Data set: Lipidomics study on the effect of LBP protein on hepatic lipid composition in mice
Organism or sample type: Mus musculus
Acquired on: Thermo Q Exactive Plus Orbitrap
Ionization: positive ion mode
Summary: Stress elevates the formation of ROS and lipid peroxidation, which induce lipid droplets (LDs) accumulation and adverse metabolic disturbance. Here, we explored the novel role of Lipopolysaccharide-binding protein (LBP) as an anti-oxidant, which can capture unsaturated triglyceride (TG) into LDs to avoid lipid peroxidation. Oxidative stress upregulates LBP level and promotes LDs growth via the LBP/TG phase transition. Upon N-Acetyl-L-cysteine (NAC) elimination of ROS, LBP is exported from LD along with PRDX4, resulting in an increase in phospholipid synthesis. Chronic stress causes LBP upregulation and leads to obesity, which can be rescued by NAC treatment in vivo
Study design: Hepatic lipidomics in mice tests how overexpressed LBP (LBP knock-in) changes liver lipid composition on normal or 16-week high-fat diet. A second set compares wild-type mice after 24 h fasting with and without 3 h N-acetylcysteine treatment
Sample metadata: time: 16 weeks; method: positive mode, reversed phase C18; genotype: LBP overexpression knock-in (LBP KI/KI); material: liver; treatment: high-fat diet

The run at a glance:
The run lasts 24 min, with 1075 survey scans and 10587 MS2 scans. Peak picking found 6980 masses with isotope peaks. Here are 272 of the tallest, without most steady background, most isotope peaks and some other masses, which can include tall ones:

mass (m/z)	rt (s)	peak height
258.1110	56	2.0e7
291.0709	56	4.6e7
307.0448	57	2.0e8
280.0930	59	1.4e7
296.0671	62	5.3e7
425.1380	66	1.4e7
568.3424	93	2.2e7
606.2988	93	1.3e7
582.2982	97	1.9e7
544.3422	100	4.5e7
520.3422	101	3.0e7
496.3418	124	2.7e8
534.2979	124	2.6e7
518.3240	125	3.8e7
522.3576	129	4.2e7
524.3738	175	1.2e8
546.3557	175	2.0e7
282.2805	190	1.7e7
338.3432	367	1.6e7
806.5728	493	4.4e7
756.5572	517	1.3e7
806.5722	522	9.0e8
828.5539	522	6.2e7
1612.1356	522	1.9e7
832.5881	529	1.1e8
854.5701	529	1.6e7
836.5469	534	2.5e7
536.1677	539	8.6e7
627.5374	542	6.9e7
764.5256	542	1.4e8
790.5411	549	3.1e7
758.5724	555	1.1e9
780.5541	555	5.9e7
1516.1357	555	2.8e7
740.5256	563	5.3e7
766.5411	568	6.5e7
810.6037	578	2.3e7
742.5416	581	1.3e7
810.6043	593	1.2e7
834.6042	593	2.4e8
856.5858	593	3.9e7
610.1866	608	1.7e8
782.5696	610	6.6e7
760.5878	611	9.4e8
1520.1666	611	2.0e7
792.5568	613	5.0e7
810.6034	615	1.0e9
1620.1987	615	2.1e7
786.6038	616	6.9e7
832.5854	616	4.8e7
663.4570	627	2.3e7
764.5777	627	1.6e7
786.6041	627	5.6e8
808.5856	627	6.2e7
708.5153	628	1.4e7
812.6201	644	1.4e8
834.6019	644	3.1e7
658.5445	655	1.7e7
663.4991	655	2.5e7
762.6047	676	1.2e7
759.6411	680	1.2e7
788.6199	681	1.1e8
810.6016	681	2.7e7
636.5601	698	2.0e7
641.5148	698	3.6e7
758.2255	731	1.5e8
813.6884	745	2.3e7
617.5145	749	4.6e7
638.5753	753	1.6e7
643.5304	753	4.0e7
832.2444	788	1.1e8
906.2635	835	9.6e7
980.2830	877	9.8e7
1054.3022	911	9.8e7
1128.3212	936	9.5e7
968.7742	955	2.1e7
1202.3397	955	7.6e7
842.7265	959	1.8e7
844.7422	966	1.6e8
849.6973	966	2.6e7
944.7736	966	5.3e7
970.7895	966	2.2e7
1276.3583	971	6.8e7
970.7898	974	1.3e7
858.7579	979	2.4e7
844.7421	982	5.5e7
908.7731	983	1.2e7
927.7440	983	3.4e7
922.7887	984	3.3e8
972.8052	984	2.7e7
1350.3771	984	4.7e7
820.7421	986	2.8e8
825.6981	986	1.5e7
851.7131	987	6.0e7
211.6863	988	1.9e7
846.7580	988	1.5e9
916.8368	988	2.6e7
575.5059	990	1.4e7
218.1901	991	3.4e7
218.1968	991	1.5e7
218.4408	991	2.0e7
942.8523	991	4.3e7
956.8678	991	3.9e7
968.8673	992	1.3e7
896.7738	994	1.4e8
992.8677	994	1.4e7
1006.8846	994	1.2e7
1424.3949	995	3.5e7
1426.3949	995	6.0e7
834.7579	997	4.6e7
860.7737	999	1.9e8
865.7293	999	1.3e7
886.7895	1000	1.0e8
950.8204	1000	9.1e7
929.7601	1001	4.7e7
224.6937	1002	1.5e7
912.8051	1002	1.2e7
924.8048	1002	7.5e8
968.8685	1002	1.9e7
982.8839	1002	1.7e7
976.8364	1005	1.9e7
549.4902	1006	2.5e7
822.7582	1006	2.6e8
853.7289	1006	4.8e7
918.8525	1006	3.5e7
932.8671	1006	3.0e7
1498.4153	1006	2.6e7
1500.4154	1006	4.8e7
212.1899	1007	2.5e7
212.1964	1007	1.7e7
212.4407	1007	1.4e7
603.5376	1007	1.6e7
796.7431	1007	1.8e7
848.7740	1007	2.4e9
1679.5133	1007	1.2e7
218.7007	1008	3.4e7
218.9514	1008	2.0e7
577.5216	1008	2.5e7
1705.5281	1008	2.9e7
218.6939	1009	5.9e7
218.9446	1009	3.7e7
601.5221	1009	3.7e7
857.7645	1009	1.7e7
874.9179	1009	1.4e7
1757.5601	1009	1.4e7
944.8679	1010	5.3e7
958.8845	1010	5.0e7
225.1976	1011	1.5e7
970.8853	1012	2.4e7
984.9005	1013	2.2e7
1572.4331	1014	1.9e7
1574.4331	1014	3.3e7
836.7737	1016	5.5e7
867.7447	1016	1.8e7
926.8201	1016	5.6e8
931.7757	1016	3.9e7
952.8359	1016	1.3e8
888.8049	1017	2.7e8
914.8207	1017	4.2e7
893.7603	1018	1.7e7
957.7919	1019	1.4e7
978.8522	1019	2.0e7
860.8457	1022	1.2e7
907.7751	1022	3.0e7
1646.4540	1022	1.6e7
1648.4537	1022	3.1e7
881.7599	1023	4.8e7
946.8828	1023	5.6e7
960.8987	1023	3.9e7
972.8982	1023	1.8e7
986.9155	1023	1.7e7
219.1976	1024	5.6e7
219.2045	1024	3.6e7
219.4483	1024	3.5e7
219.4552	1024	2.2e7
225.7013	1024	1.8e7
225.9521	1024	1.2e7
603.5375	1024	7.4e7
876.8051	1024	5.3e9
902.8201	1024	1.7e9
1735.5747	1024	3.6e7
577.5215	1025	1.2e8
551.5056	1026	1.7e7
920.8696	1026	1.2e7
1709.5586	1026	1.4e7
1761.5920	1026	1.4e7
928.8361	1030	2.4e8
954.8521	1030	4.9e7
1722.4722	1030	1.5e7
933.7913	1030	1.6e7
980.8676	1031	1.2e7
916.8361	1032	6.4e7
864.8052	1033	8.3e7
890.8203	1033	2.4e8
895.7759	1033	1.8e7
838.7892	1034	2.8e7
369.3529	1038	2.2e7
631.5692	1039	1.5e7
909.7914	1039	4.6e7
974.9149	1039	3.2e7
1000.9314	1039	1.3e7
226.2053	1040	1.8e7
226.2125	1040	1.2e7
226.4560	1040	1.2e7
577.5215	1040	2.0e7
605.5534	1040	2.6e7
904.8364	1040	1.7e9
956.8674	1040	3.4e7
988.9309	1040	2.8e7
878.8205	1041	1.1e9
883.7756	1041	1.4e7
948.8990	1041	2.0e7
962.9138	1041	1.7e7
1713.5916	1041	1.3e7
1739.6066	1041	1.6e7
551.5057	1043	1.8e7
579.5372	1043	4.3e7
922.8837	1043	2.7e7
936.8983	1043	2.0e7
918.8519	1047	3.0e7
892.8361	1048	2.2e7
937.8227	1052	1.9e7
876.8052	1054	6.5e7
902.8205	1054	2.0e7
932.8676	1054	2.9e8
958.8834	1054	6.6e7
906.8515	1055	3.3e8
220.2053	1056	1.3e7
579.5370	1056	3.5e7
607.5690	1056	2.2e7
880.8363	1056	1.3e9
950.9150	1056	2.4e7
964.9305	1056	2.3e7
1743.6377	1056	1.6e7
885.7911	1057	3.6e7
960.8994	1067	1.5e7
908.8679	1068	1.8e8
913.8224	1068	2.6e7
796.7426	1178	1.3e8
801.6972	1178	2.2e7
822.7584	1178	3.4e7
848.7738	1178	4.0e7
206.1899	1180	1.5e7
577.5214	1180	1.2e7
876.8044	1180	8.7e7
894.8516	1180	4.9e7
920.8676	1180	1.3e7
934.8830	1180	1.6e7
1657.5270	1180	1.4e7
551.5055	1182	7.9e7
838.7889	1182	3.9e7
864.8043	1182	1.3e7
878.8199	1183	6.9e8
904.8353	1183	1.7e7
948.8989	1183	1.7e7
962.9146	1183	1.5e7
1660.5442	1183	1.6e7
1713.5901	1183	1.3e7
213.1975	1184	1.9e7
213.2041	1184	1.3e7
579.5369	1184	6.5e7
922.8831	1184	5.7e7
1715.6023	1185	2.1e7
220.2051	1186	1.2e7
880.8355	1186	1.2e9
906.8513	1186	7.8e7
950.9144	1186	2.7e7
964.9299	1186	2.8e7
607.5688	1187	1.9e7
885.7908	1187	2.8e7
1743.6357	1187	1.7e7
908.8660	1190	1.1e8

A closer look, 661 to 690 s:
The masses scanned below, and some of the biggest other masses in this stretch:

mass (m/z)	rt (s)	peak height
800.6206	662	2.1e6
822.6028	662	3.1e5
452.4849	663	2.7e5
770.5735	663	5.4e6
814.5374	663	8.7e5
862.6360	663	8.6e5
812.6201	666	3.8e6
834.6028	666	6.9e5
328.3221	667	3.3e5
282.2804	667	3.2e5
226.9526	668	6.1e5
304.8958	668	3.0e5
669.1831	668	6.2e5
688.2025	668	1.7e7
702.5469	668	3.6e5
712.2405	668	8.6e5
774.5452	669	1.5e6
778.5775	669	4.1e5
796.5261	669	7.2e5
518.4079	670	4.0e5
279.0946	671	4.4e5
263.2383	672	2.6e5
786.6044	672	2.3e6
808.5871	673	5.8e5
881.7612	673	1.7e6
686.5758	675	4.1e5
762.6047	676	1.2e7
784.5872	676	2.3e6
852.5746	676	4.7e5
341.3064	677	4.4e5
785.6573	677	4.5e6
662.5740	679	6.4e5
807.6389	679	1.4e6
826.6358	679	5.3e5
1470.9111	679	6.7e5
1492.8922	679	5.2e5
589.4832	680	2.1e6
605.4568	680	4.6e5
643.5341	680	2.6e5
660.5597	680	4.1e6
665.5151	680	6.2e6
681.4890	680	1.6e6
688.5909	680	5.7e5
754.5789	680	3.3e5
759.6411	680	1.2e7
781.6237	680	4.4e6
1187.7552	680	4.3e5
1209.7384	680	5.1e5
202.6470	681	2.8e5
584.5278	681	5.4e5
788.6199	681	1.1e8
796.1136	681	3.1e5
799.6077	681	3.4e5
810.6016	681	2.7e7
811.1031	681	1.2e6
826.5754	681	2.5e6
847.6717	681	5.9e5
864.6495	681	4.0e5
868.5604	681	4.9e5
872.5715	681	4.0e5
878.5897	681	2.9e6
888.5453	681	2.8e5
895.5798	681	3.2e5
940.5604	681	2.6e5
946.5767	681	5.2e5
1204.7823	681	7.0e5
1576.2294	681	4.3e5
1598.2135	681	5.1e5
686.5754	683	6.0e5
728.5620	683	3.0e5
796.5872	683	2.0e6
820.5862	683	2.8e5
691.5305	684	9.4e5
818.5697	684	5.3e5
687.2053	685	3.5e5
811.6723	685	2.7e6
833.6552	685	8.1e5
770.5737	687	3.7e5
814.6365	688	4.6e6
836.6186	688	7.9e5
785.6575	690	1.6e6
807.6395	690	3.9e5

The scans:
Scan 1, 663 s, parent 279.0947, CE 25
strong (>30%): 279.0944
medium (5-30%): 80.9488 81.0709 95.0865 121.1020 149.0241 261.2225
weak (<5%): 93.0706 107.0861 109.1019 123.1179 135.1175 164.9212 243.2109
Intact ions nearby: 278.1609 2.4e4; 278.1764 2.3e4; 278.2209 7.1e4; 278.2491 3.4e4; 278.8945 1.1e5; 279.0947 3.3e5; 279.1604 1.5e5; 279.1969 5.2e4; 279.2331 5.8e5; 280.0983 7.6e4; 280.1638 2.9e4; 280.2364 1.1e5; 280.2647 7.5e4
Tentative composition C18H16OP+. A better scan would help confirm this. The spectrum may be mixed.

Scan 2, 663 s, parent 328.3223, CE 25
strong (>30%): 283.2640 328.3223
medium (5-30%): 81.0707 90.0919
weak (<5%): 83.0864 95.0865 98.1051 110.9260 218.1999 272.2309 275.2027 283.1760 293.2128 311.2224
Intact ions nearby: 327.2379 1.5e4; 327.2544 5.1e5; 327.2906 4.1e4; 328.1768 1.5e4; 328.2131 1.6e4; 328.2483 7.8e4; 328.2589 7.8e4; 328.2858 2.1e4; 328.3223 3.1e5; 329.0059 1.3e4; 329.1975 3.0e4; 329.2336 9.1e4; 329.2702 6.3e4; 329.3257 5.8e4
Tentative composition C20H42NO2+. This spectrum alone may not be enough to confirm it.

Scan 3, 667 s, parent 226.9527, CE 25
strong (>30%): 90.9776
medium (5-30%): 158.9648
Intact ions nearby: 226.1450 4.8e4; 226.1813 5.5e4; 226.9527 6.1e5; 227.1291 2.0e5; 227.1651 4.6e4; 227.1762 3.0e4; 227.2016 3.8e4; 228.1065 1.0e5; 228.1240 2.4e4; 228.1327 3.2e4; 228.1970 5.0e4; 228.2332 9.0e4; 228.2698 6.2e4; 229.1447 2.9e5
Reads as salt cluster ion.

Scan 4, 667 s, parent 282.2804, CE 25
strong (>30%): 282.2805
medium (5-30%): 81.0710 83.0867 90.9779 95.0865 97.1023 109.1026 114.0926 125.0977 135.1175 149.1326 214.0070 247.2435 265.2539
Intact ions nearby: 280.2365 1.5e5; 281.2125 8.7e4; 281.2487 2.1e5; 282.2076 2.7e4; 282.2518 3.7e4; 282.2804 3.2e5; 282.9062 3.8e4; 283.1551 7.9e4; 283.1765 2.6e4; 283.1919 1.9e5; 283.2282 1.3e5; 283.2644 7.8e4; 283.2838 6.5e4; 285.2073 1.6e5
Assigned ions: 265.2539 C18H33O+, 247.2435 C18H31+, 135.1175 C10H15+, 97.1023 C7H13+, 95.0865 C7H11+, 81.0710 C6H9+. Ion formula C18H36NO+; adduct and structure open. Likely class: Fatty Acyls.

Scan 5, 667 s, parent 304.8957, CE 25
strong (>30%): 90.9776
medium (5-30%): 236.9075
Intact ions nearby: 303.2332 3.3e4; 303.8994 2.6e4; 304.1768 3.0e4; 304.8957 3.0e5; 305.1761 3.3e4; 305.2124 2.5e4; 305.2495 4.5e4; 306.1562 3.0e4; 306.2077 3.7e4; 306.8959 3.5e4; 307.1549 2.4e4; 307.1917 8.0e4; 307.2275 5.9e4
Reads as inorganic or metal-containing ion. A better scan would help confirm this.

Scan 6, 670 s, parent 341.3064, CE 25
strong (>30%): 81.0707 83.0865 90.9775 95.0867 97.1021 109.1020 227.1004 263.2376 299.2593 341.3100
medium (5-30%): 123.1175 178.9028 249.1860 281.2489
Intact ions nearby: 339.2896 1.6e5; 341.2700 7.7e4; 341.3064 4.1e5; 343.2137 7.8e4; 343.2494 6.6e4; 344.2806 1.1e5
Precursor loses C3H6 to 299.2593. Low-mass fragments fit 109.1020 C8H13+, 97.1021 C7H13+, 95.0867 C7H11+, 83.0865 C6H11+, 81.0707 C6H9+.

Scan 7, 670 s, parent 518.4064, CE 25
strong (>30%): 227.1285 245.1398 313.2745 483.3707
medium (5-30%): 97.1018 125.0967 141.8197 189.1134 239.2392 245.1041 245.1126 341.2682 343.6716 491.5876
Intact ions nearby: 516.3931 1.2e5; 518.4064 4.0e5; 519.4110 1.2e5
Peaks explained: 483.3707 C28H51O6+, 245.1398 C12H21O5+, 189.1134 C9H17O4+. Tentative composition C28H56NO7+.

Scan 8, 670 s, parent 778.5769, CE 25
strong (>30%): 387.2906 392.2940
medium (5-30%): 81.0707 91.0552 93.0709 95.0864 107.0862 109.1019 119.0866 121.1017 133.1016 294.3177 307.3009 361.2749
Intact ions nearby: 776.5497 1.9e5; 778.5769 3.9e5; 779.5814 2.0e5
Fragment formulas: 392.2940 C20H43NO4P+, 95.0864 C7H11+, 81.0707 C6H9+. Ion formula C45H81NO7P+; adduct and structure open.

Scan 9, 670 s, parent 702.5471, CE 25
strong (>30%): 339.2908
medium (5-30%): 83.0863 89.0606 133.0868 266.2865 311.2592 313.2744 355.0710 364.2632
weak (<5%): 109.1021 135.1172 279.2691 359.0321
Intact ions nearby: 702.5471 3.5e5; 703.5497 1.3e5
Fragment formulas: 364.2632 C18H39NO4P+, 339.2908 C21H39O3+, 266.2865 C18H36N+. Likely formula C39H76NO7P ([M+H]+, ion C39H77NO7P+). Likely class: Glycerophospholipids.

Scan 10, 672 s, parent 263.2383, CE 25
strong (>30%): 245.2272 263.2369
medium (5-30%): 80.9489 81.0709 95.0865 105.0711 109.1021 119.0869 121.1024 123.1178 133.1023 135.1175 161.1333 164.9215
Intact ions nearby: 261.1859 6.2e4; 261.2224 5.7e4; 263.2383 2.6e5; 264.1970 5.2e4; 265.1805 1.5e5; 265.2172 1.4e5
Low-mass fragments fit 133.1023 C10H13+, 121.1024 C9H13+, 109.1021 C8H13+, 95.0865 C7H11+, 81.0709 C6H9+.

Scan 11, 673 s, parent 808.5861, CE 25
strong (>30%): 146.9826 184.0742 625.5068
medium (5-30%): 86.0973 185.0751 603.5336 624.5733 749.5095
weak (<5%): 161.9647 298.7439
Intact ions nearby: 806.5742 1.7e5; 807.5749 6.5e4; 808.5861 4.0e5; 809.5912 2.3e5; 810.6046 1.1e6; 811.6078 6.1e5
Tentative composition C44H84NNaO8P+. Likely class: Glycerophospholipids. A better scan would help confirm this.

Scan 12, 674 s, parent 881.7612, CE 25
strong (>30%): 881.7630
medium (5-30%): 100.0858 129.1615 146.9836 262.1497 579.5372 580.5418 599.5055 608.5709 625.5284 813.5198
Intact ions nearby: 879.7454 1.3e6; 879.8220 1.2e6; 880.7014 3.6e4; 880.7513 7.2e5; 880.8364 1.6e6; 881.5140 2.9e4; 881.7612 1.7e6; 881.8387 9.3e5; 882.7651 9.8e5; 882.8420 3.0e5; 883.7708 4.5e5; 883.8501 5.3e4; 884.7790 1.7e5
Ion formula C55H102NaO6+; adduct and structure open. A better scan would help confirm this.

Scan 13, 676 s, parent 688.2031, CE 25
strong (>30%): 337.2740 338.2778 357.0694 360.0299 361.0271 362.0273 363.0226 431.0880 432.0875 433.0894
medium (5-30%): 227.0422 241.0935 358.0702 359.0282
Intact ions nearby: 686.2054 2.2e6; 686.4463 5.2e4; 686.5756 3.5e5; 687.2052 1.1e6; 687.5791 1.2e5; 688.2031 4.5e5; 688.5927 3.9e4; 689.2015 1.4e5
No confident match or formula.

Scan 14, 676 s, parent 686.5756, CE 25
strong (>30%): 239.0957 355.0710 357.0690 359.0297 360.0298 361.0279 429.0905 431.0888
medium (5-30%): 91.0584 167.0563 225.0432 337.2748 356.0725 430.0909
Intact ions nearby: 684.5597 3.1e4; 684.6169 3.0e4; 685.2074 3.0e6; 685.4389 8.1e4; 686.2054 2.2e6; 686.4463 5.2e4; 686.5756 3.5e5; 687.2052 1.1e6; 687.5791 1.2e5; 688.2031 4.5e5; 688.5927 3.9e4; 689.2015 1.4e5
Tentative composition C43H76NO5+. The spectrum may be mixed.

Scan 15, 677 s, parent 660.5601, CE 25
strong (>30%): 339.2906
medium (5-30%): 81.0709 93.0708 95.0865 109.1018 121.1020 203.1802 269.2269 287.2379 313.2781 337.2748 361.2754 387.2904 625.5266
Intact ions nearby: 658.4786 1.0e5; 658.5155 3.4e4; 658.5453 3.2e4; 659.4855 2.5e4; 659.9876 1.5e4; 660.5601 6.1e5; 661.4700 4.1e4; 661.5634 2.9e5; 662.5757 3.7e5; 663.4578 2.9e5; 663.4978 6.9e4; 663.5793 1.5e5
Fragments: 361.2754 C23H37O3+, 95.0865 C7H11+. Ion formula C41H74NO5+; adduct and structure open.

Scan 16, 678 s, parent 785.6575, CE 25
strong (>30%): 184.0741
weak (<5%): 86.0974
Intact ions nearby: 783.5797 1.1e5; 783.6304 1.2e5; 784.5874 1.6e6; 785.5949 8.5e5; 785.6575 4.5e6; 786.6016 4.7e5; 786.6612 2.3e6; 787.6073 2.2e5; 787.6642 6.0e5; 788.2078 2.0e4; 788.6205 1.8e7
Assigned product ions: 184.0741 C5H15NO4P+, 86.0974 C5H12N+. Lipid SM 40:2;O2 (C45H89N2O6P, [M+H]+); chains and positions are not fixed.

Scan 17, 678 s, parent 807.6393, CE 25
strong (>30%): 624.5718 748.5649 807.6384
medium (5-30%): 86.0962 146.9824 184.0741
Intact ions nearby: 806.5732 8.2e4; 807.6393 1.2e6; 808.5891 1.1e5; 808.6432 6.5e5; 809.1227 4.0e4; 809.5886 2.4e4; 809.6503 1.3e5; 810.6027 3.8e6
Elutes with scan 16, and the two masses fit one molecule, C45H89N2O6P, as [M+H]+ there and [M+Na]+ here. Peaks explained: 748.5649 C42H80NNaO6P+, 624.5718 C40H75NNaO2+, 146.9824 C2H5NaO4P+, 86.0962 C5H12N+. Tentatively the lipid SM 40:2;O2 (C45H89N2O6P, [M+Na]+).

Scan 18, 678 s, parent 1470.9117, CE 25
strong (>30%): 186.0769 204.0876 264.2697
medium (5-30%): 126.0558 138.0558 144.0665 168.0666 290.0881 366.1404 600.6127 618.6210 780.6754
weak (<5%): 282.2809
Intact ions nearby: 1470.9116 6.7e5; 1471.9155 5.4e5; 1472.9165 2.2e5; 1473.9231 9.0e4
Low-mass fragments fit 144.0665 C6H10NO3+, 138.0558 C7H8NO2+, 126.0558 C6H8NO2+.

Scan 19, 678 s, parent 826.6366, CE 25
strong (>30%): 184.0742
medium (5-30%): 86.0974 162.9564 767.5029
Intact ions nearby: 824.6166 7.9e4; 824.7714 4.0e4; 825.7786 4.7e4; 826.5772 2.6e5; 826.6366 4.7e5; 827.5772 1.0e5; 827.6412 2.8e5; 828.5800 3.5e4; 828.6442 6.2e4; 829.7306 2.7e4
Assigned ions: 184.0742 C5H15NO4P+, 86.0974 C5H12N+. Ion formula C47H89NO8P+; adduct and structure open. Likely class: Glycerophospholipids.

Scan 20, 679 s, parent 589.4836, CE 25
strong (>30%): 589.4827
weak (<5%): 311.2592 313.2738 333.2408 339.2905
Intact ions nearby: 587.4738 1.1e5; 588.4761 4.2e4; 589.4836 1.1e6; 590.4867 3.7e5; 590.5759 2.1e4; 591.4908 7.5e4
Assigned ions: 339.2905 C19H40NaO3+, 311.2592 C17H36NaO3+. Likely formula C35H66O5 ([M+Na]+, ion C35H66NaO5+). Likely class: Glycerolipids.

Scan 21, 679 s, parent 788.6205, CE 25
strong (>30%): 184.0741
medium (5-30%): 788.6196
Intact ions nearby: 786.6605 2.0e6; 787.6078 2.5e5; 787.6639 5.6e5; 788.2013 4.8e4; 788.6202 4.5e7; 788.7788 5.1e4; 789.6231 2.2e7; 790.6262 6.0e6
Likely formula C44H86NO8P ([M+H]+, ion C44H87NO8P+). Likely class: Glycerophospholipids.

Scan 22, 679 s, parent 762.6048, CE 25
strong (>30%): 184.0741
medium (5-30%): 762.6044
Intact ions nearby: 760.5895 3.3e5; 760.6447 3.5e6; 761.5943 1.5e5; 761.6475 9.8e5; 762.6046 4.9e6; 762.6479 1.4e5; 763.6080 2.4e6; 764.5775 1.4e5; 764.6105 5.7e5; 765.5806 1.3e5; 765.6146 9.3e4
Likely formula C42H84NO8P ([M+H]+, ion C42H85NO8P+). Likely class: Glycerophospholipids.

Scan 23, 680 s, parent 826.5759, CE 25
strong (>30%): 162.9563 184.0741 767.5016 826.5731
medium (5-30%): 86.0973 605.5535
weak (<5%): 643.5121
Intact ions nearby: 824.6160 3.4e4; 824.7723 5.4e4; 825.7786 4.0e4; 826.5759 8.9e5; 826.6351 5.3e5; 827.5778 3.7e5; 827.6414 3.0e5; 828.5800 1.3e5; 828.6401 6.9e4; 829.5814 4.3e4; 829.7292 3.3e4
Elutes with scan 21, and together they fit one molecule, C44H86NO8P, as [M+H]+ there and [M+K]+ here. Lipid PC 36:1 (C44H86NO8P, [M+K]+); chains and positions are not fixed. This ion alone may not settle the call.

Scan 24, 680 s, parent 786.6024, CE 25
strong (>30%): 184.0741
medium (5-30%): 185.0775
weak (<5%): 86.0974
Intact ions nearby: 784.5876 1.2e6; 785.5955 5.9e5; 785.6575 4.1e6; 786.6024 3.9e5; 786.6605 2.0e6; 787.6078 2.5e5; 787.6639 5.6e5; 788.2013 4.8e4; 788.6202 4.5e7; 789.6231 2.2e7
Peaks explained: 184.0741 C5H15NO4P+, 86.0974 C5H12N+. Ion formula C44H85NO8P+; adduct and structure open. Likely class: Glycerophospholipids.

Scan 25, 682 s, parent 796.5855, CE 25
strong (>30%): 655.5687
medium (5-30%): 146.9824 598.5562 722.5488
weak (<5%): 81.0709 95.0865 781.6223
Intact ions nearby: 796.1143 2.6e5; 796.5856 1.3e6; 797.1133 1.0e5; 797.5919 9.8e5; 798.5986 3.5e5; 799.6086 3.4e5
Fragment formulas: 655.5687 C43H75O4+, 95.0865 C7H11+, 81.0709 C6H9+. Ion formula C45H83NO8P+; adduct and structure open. Likely class: Glycerophospholipids.

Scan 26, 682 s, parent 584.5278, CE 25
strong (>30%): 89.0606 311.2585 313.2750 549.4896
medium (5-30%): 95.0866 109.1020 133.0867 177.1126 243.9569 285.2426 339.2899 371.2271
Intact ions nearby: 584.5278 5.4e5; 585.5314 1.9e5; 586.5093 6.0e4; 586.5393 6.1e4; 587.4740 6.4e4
Comes out with scan 20, and together they fit one molecule, C35H66O5, as [M+Na]+ there and [M+NH4]+ here. Fragments: 313.2750 C19H37O3+, 109.1020 C8H13+, 95.0866 C7H11+. [M+NH4]+ of DG 16:0_16:1, C35H66O5 (rule-based lipid annotation).

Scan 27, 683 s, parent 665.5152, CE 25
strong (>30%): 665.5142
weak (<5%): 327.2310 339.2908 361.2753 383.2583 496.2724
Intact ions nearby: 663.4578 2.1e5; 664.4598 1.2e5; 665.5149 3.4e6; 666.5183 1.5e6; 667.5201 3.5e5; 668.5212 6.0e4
Elutes with scan 15, and the two masses fit one molecule, C41H70O5, as [M+NH4]+ there and [M+Na]+ here. That would make the ion C41H70NaO5+.

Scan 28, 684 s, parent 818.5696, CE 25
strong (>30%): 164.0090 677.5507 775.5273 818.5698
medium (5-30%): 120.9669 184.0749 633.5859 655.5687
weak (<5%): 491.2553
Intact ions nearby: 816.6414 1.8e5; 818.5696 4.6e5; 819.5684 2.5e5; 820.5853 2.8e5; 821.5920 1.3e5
Assigned ions: 491.2553 C25H41NaO6P+, 164.0090 C2H8NNaO4P+. Ion formula C45H82NNaO8P+; adduct and structure open. Likely class: Glycerophospholipids.

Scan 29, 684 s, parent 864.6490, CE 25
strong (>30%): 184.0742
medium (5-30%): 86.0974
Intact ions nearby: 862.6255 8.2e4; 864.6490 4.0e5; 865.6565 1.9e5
Fragments: 184.0742 C5H15NO4P+, 86.0974 C5H12N+. Fragments are those of a phosphatidylcholine. Mass fits PC 42:5, C50H90NO8P, as [M+H]+.

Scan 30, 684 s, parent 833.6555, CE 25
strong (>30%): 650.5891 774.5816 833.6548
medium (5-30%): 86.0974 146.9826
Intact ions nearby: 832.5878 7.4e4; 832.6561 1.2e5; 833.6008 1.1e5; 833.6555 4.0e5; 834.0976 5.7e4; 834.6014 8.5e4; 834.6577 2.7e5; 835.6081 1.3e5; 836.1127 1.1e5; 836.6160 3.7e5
Peaks explained: 774.5816 C44H82NNaO6P+, 146.9826 C2H5NaO4P+, 86.0974 C5H12N+. Likely formula C47H91N2O6P ([M+Na]+, ion C47H91N2NaO6P+). Likely class: Sphingolipids.

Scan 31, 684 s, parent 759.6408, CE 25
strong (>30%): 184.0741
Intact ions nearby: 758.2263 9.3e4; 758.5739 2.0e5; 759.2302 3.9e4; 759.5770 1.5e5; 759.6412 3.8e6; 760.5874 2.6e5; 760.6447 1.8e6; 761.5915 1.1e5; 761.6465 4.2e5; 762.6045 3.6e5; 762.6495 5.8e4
Lipid SM 38:1;O2 (C43H87N2O6P, [M+H]+); chains and positions are not fixed.

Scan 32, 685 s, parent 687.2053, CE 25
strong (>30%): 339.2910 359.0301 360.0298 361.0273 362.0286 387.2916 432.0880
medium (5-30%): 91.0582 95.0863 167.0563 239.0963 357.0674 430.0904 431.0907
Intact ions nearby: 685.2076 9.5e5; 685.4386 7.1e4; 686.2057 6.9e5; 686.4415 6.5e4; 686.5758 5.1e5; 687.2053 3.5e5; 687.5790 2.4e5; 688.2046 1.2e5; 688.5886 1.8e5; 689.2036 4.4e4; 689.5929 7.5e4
Low-mass fragments fit 95.0863 C7H11+.

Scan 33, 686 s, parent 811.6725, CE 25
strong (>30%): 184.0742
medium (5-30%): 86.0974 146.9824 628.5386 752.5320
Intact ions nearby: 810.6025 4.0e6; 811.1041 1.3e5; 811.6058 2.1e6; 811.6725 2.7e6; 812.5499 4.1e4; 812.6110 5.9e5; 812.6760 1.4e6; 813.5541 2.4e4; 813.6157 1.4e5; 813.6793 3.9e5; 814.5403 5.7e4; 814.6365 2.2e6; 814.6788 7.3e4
Elutes with scan 30, and together they fit one molecule, C47H91N2O6P, as [M+Na]+ there and [M+H]+ here. Fragment formulas: 184.0742 C5H15NO4P+, 86.0974 C5H12N+. Lipid SM 42:3;O2 (C47H91N2O6P, [M+H]+); chains and positions are not fixed.

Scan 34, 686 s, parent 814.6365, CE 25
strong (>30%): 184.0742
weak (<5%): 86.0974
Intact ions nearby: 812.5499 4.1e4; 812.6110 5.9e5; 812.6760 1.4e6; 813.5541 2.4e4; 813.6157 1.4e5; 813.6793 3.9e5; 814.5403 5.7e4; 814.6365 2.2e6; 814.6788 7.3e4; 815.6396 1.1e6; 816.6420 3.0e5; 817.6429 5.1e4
Fragments: 184.0742 C5H15NO4P+, 86.0974 C5H12N+. Likely formula C46H88NO8P ([M+H]+, ion C46H89NO8P+). Likely class: Glycerophospholipids.

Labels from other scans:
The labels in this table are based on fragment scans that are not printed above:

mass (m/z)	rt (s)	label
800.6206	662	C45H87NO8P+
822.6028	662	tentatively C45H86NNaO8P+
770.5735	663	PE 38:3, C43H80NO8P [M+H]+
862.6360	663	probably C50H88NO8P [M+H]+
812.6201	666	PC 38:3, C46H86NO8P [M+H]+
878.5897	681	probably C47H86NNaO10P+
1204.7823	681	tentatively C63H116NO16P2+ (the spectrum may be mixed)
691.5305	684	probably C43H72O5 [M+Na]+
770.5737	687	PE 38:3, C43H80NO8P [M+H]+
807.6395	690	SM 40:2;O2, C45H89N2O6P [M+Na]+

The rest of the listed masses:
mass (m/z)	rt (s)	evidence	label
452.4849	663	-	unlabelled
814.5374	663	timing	probably [M+2Na-H]+ of the molecule that gives 770.5735 (PE 38:3)
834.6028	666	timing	probably [M+Na]+ of the molecule that gives 812.6201 (PC 38:3)
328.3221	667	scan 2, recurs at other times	tentatively C20H42NO2+ (perhaps background, or a peak's tail)
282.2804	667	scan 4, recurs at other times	C18H36NO+ (perhaps background, or a peak's tail)
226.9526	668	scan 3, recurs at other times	probably a salt cluster ion (perhaps background, or a peak's tail)
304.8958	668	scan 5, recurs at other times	probably an inorganic or metal-containing ion (perhaps background, or a peak's tail)
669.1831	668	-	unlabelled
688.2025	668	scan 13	unlabelled
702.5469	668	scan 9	probably C39H76NO7P [M+H]+
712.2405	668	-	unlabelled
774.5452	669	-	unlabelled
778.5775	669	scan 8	probably C45H81NO7P+
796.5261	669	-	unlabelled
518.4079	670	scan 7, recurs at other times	tentatively C28H56NO7+ (perhaps background, or a peak's tail)
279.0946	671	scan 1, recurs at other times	tentatively C18H16OP+ (the spectrum may be mixed) (perhaps background, or a peak's tail)
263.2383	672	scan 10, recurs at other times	unlabelled (perhaps background, or a peak's tail)
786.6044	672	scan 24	C44H85NO8P+
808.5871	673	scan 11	tentatively C44H84NNaO8P+
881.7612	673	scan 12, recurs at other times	probably C55H102NaO6+ (perhaps background, or a peak's tail)
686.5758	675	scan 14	tentatively C43H76NO5+ (the spectrum may be mixed)
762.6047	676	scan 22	probably C42H84NO8P [M+H]+
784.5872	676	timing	probably [M+Na]+ of the molecule that gives 762.6047 (C42H84NO8P)
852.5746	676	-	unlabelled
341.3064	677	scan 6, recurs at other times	unlabelled (perhaps background, or a peak's tail)
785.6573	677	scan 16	SM 40:2;O2, C45H89N2O6P [M+H]+
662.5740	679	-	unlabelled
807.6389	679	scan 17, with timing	probably [M+Na]+ of the molecule that gives 785.6573 (SM 40:2;O2)
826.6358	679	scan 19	C47H89NO8P+
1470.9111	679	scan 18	unlabelled
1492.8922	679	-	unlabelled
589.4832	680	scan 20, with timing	probably [M+Na]+ of the molecule that gives 584.5278 (DG 16:0_16:1)
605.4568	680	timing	probably [M+K]+ of the molecule that gives 584.5278 (DG 16:0_16:1)
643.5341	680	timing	probably [M+H]+ of the molecule that gives 665.5151 (C41H70O5)
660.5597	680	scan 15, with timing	probably [M+NH4]+ of the molecule that gives 665.5151 (C41H70O5)
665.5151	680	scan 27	probably C41H70O5 [M+Na]+
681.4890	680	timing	probably [M+K]+ of the molecule that gives 665.5151 (C41H70O5)
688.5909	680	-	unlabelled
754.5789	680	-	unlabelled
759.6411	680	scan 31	SM 38:1;O2, C43H87N2O6P [M+H]+
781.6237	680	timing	probably [M+Na]+ of the molecule that gives 759.6411 (SM 38:1;O2)
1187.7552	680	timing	probably [M+H]+ of the molecule that gives 1204.7823 (tentatively C63H112O16P2)
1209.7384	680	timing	probably [M+Na]+ of the molecule that gives 1204.7823 (tentatively C63H112O16P2)
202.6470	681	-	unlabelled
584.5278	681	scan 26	DG 16:0_16:1, C35H66O5 [M+NH4]+
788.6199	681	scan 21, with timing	probably [M+H]+ of the molecule that gives 826.5754 (likely PC 36:1)
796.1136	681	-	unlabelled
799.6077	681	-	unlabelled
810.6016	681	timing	probably [M+Na]+ of the molecule that gives 826.5754 (likely PC 36:1)
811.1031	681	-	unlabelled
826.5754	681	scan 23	likely PC 36:1, C44H86NO8P [M+K]+
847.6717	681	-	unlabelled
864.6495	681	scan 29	PC 42:5, C50H90NO8P [M+H]+
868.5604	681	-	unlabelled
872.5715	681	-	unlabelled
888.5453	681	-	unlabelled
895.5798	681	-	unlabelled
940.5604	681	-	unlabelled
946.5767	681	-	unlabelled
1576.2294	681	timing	probably [2M+H]+ of the molecule that gives 826.5754 (likely PC 36:1)
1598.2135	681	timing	probably [2M+Na]+ of the molecule that gives 826.5754 (likely PC 36:1)
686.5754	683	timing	probably [M+NH4]+ of the molecule that gives 691.5305 (C43H72O5)
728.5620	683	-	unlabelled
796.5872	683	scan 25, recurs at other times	C45H83NO8P+ (perhaps background, or a peak's tail)
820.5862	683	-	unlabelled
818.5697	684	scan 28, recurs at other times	C45H82NNaO8P+ (perhaps background, or a peak's tail)
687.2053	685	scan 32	unlabelled
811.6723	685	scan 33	SM 42:3;O2, C47H91N2O6P [M+H]+
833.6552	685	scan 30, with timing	probably [M+Na]+ of the molecule that gives 811.6723 (SM 42:3;O2)
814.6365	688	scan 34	probably C46H88NO8P [M+H]+
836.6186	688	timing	probably [M+Na]+ of the molecule that gives 814.6365 (C46H88NO8P)
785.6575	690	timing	probably [M+H]+ of the molecule that gives 807.6395 (SM 40:2;O2)

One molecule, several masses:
- At 663 s, 2 masses probably come from one molecule, PE 38:3 (C43H80NO8P): 770.5735 [M+H]+ and 814.5374 [M+2Na-H]+.
- At 666 s, 2 masses probably come from one molecule, PC 38:3 (C46H86NO8P): 812.6201 [M+H]+ and 834.6028 [M+Na]+.
- At 676 s, 2 masses probably come from one molecule, C42H84NO8P: 762.6047 [M+H]+ and 784.5872 [M+Na]+.
- At 677 s, 2 masses probably come from one molecule, SM 40:2;O2 (C45H89N2O6P): 785.6573 [M+H]+ and 807.6389 [M+Na]+.
- At 680 s, 2 masses probably come from one molecule, SM 38:1;O2 (C43H87N2O6P): 759.6411 [M+H]+ and 781.6237 [M+Na]+.
- At 680 s, 4 masses probably come from one molecule, C41H70O5: 665.5151 [M+Na]+, 643.5341 [M+H]+, 660.5597 [M+NH4]+ and 681.4890 [M+K]+.
- At 681 s, 5 masses probably come from one molecule, likely PC 36:1 (C44H86NO8P): 826.5754 [M+K]+, 788.6199 [M+H]+, 810.6016 [M+Na]+, 1576.2294 [2M+H]+ and 1598.2135 [2M+Na]+.
- At 681 s, 3 masses probably come from one molecule, DG 16:0_16:1 (C35H66O5): 584.5278 [M+NH4]+, 589.4832 [M+Na]+ and 605.4568 [M+K]+.
- At 681 s, 3 masses probably come from one molecule, C63H112O16P2: 1204.7823 [M+NH4]+, 1187.7552 [M+H]+ and 1209.7384 [M+Na]+.
- At 684 s, 2 masses probably come from one molecule, C43H72O5: 691.5305 [M+Na]+ and 686.5754 [M+NH4]+.
- At 685 s, 2 masses probably come from one molecule, SM 42:3;O2 (C47H91N2O6P): 811.6723 [M+H]+ and 833.6552 [M+Na]+.
- At 688 s, 2 masses probably come from one molecule, C46H88NO8P: 814.6365 [M+H]+ and 836.6186 [M+Na]+.
- At 690 s, 2 masses probably come from one molecule, SM 40:2;O2 (C45H89N2O6P): 807.6395 [M+Na]+ and 785.6575 [M+H]+.